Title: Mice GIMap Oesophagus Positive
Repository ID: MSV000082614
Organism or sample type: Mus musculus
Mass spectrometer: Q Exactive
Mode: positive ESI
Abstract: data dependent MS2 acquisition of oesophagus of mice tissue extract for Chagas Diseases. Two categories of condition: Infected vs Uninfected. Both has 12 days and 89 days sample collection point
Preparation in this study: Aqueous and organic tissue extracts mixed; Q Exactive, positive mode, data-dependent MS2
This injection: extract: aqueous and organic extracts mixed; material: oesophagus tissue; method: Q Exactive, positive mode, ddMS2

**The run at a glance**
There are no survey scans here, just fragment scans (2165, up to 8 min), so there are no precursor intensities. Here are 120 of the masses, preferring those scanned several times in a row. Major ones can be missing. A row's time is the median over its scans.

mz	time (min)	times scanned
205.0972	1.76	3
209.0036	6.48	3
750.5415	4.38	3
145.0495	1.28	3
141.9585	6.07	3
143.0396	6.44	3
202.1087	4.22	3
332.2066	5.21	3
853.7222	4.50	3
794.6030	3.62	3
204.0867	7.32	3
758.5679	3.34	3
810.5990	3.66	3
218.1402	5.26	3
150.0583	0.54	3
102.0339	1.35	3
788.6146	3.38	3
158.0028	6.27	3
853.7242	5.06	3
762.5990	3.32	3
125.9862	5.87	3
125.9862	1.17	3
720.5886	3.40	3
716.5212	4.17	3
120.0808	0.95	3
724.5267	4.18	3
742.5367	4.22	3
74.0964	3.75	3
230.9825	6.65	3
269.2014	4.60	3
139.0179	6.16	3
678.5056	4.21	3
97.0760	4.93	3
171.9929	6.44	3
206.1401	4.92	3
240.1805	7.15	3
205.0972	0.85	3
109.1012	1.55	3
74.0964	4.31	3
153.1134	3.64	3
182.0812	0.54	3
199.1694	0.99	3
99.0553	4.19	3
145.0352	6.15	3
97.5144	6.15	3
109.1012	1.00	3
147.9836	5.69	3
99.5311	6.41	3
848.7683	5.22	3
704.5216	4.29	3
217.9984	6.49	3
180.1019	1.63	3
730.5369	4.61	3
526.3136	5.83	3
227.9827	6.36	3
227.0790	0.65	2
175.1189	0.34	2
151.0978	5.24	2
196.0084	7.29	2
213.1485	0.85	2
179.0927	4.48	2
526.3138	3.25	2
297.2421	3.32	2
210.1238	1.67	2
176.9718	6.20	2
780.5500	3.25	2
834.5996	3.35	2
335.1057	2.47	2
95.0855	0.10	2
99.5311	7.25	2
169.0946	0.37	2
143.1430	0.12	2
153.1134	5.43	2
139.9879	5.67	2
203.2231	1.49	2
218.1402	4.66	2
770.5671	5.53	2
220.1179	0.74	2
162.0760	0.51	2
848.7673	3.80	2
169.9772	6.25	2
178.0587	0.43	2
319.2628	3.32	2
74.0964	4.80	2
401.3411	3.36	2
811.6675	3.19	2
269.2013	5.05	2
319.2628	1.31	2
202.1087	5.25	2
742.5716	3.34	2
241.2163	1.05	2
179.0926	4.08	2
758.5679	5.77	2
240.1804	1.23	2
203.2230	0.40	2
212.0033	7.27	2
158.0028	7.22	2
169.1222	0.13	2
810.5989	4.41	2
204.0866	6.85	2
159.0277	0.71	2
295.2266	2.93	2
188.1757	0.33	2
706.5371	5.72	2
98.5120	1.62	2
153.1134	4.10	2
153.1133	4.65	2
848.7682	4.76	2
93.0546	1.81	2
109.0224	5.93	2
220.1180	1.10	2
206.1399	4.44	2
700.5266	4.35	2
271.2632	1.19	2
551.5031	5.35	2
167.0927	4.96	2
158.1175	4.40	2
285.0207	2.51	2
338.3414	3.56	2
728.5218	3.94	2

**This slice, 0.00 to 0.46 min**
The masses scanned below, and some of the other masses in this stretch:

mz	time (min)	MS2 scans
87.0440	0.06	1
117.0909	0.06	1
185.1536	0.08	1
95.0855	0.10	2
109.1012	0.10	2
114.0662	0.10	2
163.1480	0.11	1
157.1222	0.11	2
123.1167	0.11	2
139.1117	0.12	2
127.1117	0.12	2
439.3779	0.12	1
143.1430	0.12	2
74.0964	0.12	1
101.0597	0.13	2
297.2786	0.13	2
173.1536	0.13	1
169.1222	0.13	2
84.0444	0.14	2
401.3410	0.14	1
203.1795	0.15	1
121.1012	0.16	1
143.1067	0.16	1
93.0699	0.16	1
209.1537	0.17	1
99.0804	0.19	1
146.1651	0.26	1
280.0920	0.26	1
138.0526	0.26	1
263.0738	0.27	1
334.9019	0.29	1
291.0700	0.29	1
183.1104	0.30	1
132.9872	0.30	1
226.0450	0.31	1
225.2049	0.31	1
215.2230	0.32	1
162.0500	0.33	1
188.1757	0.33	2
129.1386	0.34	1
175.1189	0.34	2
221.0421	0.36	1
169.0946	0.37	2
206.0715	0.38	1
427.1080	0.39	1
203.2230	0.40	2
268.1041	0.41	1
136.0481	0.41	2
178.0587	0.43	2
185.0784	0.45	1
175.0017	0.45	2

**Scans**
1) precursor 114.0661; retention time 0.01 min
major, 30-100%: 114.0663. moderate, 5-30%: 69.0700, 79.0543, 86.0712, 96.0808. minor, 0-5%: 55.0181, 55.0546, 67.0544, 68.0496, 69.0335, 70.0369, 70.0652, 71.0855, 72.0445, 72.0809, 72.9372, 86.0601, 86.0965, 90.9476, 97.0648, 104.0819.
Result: Composition C4H8N3O+; not identified further.

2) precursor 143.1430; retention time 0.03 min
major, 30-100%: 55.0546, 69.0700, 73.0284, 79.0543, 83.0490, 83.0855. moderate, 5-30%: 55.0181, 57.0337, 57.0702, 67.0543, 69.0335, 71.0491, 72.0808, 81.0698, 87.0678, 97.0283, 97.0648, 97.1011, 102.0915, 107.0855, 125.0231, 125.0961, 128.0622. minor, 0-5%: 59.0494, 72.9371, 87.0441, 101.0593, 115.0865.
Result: Likely formula C9H18O ([M+H]+, ion C9H19O+).

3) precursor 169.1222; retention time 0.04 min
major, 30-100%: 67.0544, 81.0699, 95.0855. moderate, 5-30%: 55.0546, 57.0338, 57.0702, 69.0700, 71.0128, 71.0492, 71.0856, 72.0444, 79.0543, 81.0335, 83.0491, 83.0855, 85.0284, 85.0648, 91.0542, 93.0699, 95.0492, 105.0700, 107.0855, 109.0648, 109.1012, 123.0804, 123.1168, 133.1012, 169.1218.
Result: Composition C10H17O2+; not identified further.
Fragment ions:
  m/z 55.0546 C4H7+ loss of C6H10O2
  m/z 57.0338 C3H5O+ loss of C7H12O
  m/z 57.0702 C4H9+ loss of C6H8O2
  m/z 67.0544 C5H7+ loss of C5H10O2
  m/z 69.0700 C5H9+ loss of C5H8O2
  m/z 71.0128 C3H3O2+ loss of C7H14
  m/z 71.0492 C4H7O+ loss of C6H10O
  m/z 71.0856 C5H11+ loss of C5H6O2
  m/z 79.0543 C6H7+ loss of C4H10O2
  m/z 81.0335 C5H5O+ loss of C5H12O
  m/z 81.0699 C6H9+ loss of C4H8O2
  m/z 83.0491 C5H7O+ loss of C5H10O
  m/z 83.0855 C6H11+ loss of C4H6O2
  m/z 85.0284 C4H5O2+ loss of C6H12
  m/z 85.0648 C5H9O+ loss of C5H8O
  m/z 91.0542 C7H7+
  m/z 93.0699 C7H9+ loss of C3H8O2
  m/z 95.0492 C6H7O+ loss of C4H10O
  m/z 95.0855 C7H11+ loss of C3H6O2
  m/z 105.0700 C8H9+
  m/z 107.0855 C8H11+ loss of C2H6O2
  m/z 109.0648 C7H9O+ loss of C3H8O
  m/z 109.1012 C8H13+ loss of C2H4O2
  m/z 123.0804 C8H11O+ loss of C2H6O
  m/z 123.1168 C9H15+ loss of CH2O2
  m/z 133.1012 C10H13+ loss of 2 H2O
  m/z 169.1218 C10H17O2+ (precursor)

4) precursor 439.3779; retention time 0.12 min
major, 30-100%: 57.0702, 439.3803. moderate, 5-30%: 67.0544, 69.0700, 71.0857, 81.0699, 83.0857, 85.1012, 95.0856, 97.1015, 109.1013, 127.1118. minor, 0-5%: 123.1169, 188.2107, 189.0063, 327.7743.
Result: Tentative composition C27H51O4+.
Fragment ions:
  m/z 57.0702 C4H9+
  m/z 67.0544 C5H7+
  m/z 69.0700 C5H9+
  m/z 71.0857 C5H11+
  m/z 81.0699 C6H9+
  m/z 83.0857 C6H11+
  m/z 85.1012 C6H13+
  m/z 95.0856 C7H11+
  m/z 97.1015 C7H13+
  m/z 109.1013 C8H13+
  m/z 123.1169 C9H15+
  m/z 127.1118 C8H15O+
  m/z 439.3803 C27H51O4+ (precursor)

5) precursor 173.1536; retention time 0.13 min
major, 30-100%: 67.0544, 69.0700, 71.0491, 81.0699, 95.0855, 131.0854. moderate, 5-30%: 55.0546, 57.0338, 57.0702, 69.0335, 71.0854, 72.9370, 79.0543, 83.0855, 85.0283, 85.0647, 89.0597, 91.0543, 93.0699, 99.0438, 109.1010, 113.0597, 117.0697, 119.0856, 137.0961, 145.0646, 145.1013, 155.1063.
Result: Composition C10H21O2+; not identified further.
Fragment ions:
  m/z 55.0546 C4H7+ loss of C6H14O2
  m/z 57.0338 C3H5O+ loss of C7H16O
  m/z 57.0702 C4H9+ loss of C6H12O2
  m/z 67.0544 C5H7+
  m/z 69.0335 C4H5O+
  m/z 69.0700 C5H9+ loss of C5H12O2
  m/z 71.0491 C4H7O+ loss of C6H14O
  m/z 71.0854 C5H11+ loss of C5H10O2
  m/z 79.0543 C6H7+
  m/z 81.0699 C6H9+
  m/z 83.0855 C6H11+ loss of C4H10O2
  m/z 85.0647 C5H9O+ loss of C5H12O
  m/z 93.0699 C7H9+
  m/z 95.0855 C7H11+
  m/z 109.1010 C8H13+

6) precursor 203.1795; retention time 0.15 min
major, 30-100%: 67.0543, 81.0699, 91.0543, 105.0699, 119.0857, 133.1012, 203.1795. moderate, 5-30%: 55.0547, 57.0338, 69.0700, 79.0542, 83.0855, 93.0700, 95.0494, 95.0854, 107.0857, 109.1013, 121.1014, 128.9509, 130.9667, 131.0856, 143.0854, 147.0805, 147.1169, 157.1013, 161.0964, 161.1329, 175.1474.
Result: Composition C15H23+; not identified further.
Fragment ions:
  m/z 55.0547 C4H7+ loss of C11H16
  m/z 67.0543 C5H7+ loss of C10H16
  m/z 69.0700 C5H9+ loss of C10H14
  m/z 79.0542 C6H7+ loss of C9H16
  m/z 81.0699 C6H9+ loss of C9H14
  m/z 83.0855 C6H11+ loss of C9H12
  m/z 91.0543 C7H7+ loss of C8H16
  m/z 93.0700 C7H9+ loss of C8H14
  m/z 95.0854 C7H11+ loss of C8H12
  m/z 105.0699 C8H9+ loss of C7H14
  m/z 107.0857 C8H11+ loss of C7H12
  m/z 109.1013 C8H13+ loss of C7H10
  m/z 119.0857 C9H11+ loss of C6H12
  m/z 121.1014 C9H13+ loss of C6H10
  m/z 131.0856 C10H11+ loss of C5H12
  m/z 133.1012 C10H13+ loss of C5H10
  m/z 147.1169 C11H15+ loss of C4H8
  m/z 161.1329 C12H17+ loss of C3H6
  m/z 175.1474 C13H19+ loss of C2H4
  m/z 203.1795 C15H23+ (precursor)

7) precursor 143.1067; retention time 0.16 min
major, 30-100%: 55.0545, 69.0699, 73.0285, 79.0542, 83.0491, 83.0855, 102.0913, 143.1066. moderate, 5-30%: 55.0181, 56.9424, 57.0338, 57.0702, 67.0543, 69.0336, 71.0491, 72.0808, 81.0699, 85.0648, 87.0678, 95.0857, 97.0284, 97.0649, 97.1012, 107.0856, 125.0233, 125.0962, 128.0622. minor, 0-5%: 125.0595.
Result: Composition C8H15O2+; not identified further. Class: Lactones.
Fragment ions:
  m/z 55.0181 C3H3O+ loss of C5H12O
  m/z 55.0545 C4H7+ loss of C4H8O2
  m/z 57.0338 C3H5O+ loss of C5H10O
  m/z 57.0702 C4H9+ loss of C4H6O2
  m/z 67.0543 C5H7+ loss of C3H8O2
  m/z 69.0336 C4H5O+ loss of C4H10O
  m/z 69.0699 C5H9+ loss of C3H6O2
  m/z 71.0491 C4H7O+ loss of C4H8O
  m/z 73.0285 C3H5O2+ loss of C5H10
  m/z 79.0542 C6H7+
  m/z 81.0699 C6H9+ loss of C2H6O2
  m/z 83.0491 C5H7O+ loss of C3H8O
  m/z 83.0855 C6H11+ loss of C2H4O2
  m/z 85.0648 C5H9O+ loss of C3H6O
  m/z 95.0857 C7H11+ loss of CH4O2
  m/z 97.0649 C6H9O+ loss of C2H6O
  m/z 97.1012 C7H13+ loss of CH2O2
  m/z 107.0856 C8H11+ loss of 2 H2O
  m/z 125.0962 C8H13O+ loss of H2O
  m/z 143.1066 C8H15O2+ (precursor)

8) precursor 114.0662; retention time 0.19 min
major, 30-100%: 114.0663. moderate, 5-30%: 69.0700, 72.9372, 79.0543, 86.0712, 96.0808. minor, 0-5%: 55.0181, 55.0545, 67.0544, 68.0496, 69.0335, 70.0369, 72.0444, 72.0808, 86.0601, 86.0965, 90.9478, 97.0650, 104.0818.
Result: Composition C4H8N3O+; not identified further.

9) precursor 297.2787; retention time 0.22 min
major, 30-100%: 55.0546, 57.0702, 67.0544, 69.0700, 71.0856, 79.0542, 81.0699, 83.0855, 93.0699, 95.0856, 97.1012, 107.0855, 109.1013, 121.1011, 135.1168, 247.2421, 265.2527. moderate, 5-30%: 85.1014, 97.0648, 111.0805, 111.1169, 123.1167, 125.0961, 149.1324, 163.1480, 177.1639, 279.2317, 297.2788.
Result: A weak lead: FA 18:1 methyl ester, C19H36O2, [M+H]+.
Fragment ions:
  m/z 55.0546 C4H7+
  m/z 57.0702 C4H9+
  m/z 67.0544 C5H7+
  m/z 69.0700 C5H9+
  m/z 71.0856 C5H11+
  m/z 79.0542 C6H7+
  m/z 81.0699 C6H9+
  m/z 83.0855 C6H11+
  m/z 85.1014 C6H13+
  m/z 93.0699 C7H9+
  m/z 95.0856 C7H11+
  m/z 97.0648 C6H9O+
  m/z 97.1012 C7H13+
  m/z 107.0855 C8H11+
  m/z 109.1013 C8H13+ loss of C11H24O2
  m/z 111.0805 C7H11O+ loss of C12H26O
  m/z 111.1169 C8H15+ loss of C11H22O2
  m/z 121.1011 C9H13+
  m/z 123.1167 C9H15+ loss of C10H22O2
  m/z 125.0961 C8H13O+ loss of C11H24O
  m/z 135.1168 C10H15+
  m/z 149.1324 C11H17+
  m/z 163.1480 C12H19+
  m/z 247.2421 C18H31+
  m/z 265.2527 C18H33O+ loss of CH4O
  m/z 297.2788 C19H37O2+ (precursor)

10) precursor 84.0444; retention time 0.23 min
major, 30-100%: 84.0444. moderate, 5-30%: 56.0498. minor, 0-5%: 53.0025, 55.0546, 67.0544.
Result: Likely formula C4H5NO ([M+H]+, ion C4H6NO+).
Fragment ions:
  m/z 56.0498 C3H6N+ loss of CO
  m/z 84.0444 C4H6NO+ (precursor)

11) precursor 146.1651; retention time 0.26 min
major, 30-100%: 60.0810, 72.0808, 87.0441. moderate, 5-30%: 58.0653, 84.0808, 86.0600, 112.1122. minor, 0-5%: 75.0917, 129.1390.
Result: spermidine, NCCCCNCCCN; C7H19N3, [M+H]+. No standard was run.
Possible structures for C7H19N3 [M+H]+ (probability):
  spermidine, NCCCCNCCCN 91%
  other 9%
Fragment ions:
  m/z 58.0653 C3H8N+ loss of C4H12N2
  m/z 60.0810 C3H10N+ loss of C4H10N2
  m/z 72.0808 C4H10N+ loss of C3H10N2

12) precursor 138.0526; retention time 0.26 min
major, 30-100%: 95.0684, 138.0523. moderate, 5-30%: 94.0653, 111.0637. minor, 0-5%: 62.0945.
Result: Tentative composition C5H9NNaO2+. Another ion of the same compound would help confirm this.

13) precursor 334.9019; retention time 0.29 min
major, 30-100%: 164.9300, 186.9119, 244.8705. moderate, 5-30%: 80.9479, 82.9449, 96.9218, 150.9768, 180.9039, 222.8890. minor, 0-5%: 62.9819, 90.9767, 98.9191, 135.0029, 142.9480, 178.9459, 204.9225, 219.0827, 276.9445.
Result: Likely inorganic or metal-containing ion.

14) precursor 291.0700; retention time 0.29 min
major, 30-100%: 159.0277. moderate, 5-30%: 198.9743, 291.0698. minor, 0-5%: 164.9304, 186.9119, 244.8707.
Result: Inosine, O=c1nc[nH]c2c1ncn2C1OC(CO)C(O)C1O; C10H12N4O5, [M+Na]+. No standard was run. Class: Purine nucleosides.
Possible structures for C10H12N4O5 [M+Na]+ (probability):
  Inosine, O=c1nc[nH]c2c1ncn2C1OC(CO)C(O)C1O 95%
  other 5%
Fragment ions:
  m/z 159.0277 C5H4N4NaO+ loss of C5H8O4
  m/z 291.0698 C10H12N4NaO5+ (precursor)

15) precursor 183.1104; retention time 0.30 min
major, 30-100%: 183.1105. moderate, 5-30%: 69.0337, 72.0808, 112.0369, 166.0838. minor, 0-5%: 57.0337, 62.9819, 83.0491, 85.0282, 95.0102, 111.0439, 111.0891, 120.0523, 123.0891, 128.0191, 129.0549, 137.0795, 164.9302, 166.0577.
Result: [M+Na]+ of C7H16N2O2; best candidate, uncertain: Putreanine, NCCCCNCCC(=O)O. Class: Carboxylic acids and derivatives.
Possible structures for C7H16N2O2 [M+Na]+ (probability):
  Putreanine, NCCCCNCCC(=O)O 67%
  other 33%
Fragment ions:
  m/z 57.0337 C3H5O+ loss of C4H11N2NaO
  m/z 69.0337 C4H5O+
  m/z 72.0808 C4H10N+ loss of C3H6NNaO2
  m/z 83.0491 C5H7O+
  m/z 95.0102 C3H4NaO2+ loss of C4H12N2
  m/z 111.0891 C4H12N2Na+ loss of C3H4O2
  m/z 112.0369 C3H7NNaO2+ loss of C4H9N
  m/z 123.0891 C5H12N2Na+ loss of C2H4O2
  m/z 166.0838 C7H13NNaO2+ loss of NH3
  m/z 183.1105 C7H16N2NaO2+ (precursor)

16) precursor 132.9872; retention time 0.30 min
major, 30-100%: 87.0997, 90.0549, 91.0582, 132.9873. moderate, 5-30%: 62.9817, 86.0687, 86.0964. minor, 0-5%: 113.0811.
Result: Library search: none. No formula scored well.

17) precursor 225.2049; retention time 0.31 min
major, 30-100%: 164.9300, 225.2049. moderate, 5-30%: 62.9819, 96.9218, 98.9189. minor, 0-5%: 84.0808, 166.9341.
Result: Composition C10H26N4Na+; not identified further. Another ion of the same compound would help confirm this. Some main peaks are unassigned, so the spectrum may be mixed.

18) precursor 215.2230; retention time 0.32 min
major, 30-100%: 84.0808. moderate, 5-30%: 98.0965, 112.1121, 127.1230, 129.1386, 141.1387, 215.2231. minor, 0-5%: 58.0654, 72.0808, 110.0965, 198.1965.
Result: Likely formula C11H26N4 ([M+H]+, ion C11H27N4+). Class: Organonitrogen compounds.
Possible structures for C11H26N4 [M+H]+ (probability):
  C=NCCCNCCCCNCCCN 23%
  1,4,8,12-tetrazacyclopentadecane, C1CNCCCNCCNCCCNC1 6%
  1,4,7,11-tetrazacyclopentadecane, C1CCNCCNCCNCCCNC1 4%
  other 67%
Fragment ions:
  m/z 58.0654 C3H8N+ loss of C8H19N3
  m/z 84.0808 C5H10N+ loss of C6H17N3
  m/z 98.0965 C6H12N+ loss of C5H15N3
  m/z 112.1121 C7H14N+ loss of C4H13N3
  m/z 127.1230 C7H15N2+ loss of C4H12N2
  m/z 129.1386 C7H17N2+ loss of C4H10N2
  m/z 141.1387 C8H17N2+ loss of C3H10N2
  m/z 215.2231 C11H27N4+ (precursor)

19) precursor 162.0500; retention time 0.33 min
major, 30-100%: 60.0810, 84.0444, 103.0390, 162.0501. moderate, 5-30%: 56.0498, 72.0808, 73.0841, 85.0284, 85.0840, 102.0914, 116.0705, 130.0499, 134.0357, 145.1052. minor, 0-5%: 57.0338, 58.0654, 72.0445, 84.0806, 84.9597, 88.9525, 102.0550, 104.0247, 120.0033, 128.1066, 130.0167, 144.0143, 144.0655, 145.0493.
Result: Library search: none. No formula scored well. Fragments with one fitting formula: 84.0444 C4H6NO+. Possible markers: 84.0444 (glutamate or glutamine fragment).

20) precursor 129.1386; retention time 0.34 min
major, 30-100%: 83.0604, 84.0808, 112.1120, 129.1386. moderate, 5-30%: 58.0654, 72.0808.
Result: Composition C7H17N2+; not identified further. Class: Organonitrogen compounds. May be an in-source fragment.
Fragment ions:
  m/z 58.0654 C3H8N+ loss of C4H9N
  m/z 72.0808 C4H10N+ loss of C3H7N
  m/z 84.0808 C5H10N+ loss of C2H7N
  m/z 112.1120 C7H14N+ loss of NH3
  m/z 129.1386 C7H17N2+ (precursor)

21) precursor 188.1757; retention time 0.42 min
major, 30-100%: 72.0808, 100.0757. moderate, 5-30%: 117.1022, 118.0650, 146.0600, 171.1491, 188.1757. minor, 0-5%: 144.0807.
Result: [M+H]+ of C9H21N3O; best candidate, uncertain: N1-Acetylspermidine, CC(=O)NCCCNCCCCN. Class: Carboximidic acids and derivatives.
Possible structures for C9H21N3O [M+H]+ (probability):
  N1-Acetylspermidine, CC(=O)NCCCNCCCCN 51%
  N8-Acetylspermidine, CC(=O)NCCCCNCCCN 6%
  other 43%
Fragment ions:
  m/z 72.0808 C4H10N+ loss of C5H12N2O
  m/z 100.0757 C5H10NO+ loss of C4H12N2
  m/z 117.1022 C5H13N2O+ loss of C4H9N
  m/z 171.1491 C9H19N2O+ loss of NH3
  m/z 188.1757 C9H22N3O+ (precursor)

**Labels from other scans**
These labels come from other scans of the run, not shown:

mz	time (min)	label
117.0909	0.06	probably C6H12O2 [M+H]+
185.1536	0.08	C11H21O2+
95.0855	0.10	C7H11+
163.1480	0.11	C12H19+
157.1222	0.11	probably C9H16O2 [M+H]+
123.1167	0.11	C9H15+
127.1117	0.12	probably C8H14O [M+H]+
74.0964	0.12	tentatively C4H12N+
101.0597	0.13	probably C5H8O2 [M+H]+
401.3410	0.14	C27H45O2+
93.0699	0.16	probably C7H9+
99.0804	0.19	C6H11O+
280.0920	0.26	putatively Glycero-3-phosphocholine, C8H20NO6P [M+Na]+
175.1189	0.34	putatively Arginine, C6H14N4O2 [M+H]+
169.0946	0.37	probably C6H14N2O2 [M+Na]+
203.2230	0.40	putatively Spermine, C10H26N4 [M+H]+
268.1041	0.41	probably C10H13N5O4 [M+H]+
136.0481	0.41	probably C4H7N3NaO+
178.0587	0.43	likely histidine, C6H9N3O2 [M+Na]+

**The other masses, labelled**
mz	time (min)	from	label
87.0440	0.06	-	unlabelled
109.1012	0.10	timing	probably [M+H-H2O]+ of the molecule that gives 127.1117 (C8H14O)
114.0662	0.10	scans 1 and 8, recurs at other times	probably C4H8N3O+ (perhaps background, or a peak's tail)
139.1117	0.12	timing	probably [M+H-H2O]+ of the molecule that gives 157.1222 (C9H16O2)
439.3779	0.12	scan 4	tentatively C27H51O4+
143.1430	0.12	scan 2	probably C9H18O [M+H]+
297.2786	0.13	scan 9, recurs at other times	tentatively FA 18:1 methyl ester, C19H36O2 [M+H]+ (perhaps background, or a peak's tail)
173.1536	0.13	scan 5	C10H21O2+
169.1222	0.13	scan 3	C10H17O2+
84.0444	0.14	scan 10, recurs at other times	probably C4H5NO [M+H]+ (perhaps background, or a peak's tail)
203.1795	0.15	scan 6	C15H23+
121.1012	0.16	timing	probably [M+H-2H2O]+ of the molecule that gives 157.1222 (C9H16O2)
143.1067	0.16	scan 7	C8H15O2+
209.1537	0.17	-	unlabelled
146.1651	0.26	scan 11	spermidine, C7H19N3 [M+H]+
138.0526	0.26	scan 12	tentatively C5H9NNaO2+
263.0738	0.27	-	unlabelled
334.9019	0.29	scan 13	probably an inorganic or metal-containing ion
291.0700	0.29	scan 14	Inosine, C10H12N4O5 [M+Na]+
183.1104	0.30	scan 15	tentatively Putreanine, C7H16N2O2 [M+Na]+
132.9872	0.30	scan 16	unlabelled
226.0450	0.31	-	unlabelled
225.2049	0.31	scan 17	probably C10H26N4Na+ (the spectrum may be mixed)
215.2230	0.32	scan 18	probably C11H26N4 [M+H]+
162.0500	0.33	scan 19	unlabelled
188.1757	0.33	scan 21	tentatively N1-Acetylspermidine, C9H21N3O [M+H]+
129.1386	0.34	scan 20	C7H17N2+
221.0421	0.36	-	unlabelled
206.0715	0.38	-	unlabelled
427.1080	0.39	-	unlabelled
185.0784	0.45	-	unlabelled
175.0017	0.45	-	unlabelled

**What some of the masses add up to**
- At 0.11 min, 3 masses probably come from one molecule, C9H16O2: 157.1222 [M+H]+, 139.1117 [M+H-H2O]+ and 121.1012 [M+H-2H2O]+.
- At 0.12 min, 2 masses probably come from one molecule, C8H14O: 127.1117 [M+H]+ and 109.1012 [M+H-H2O]+.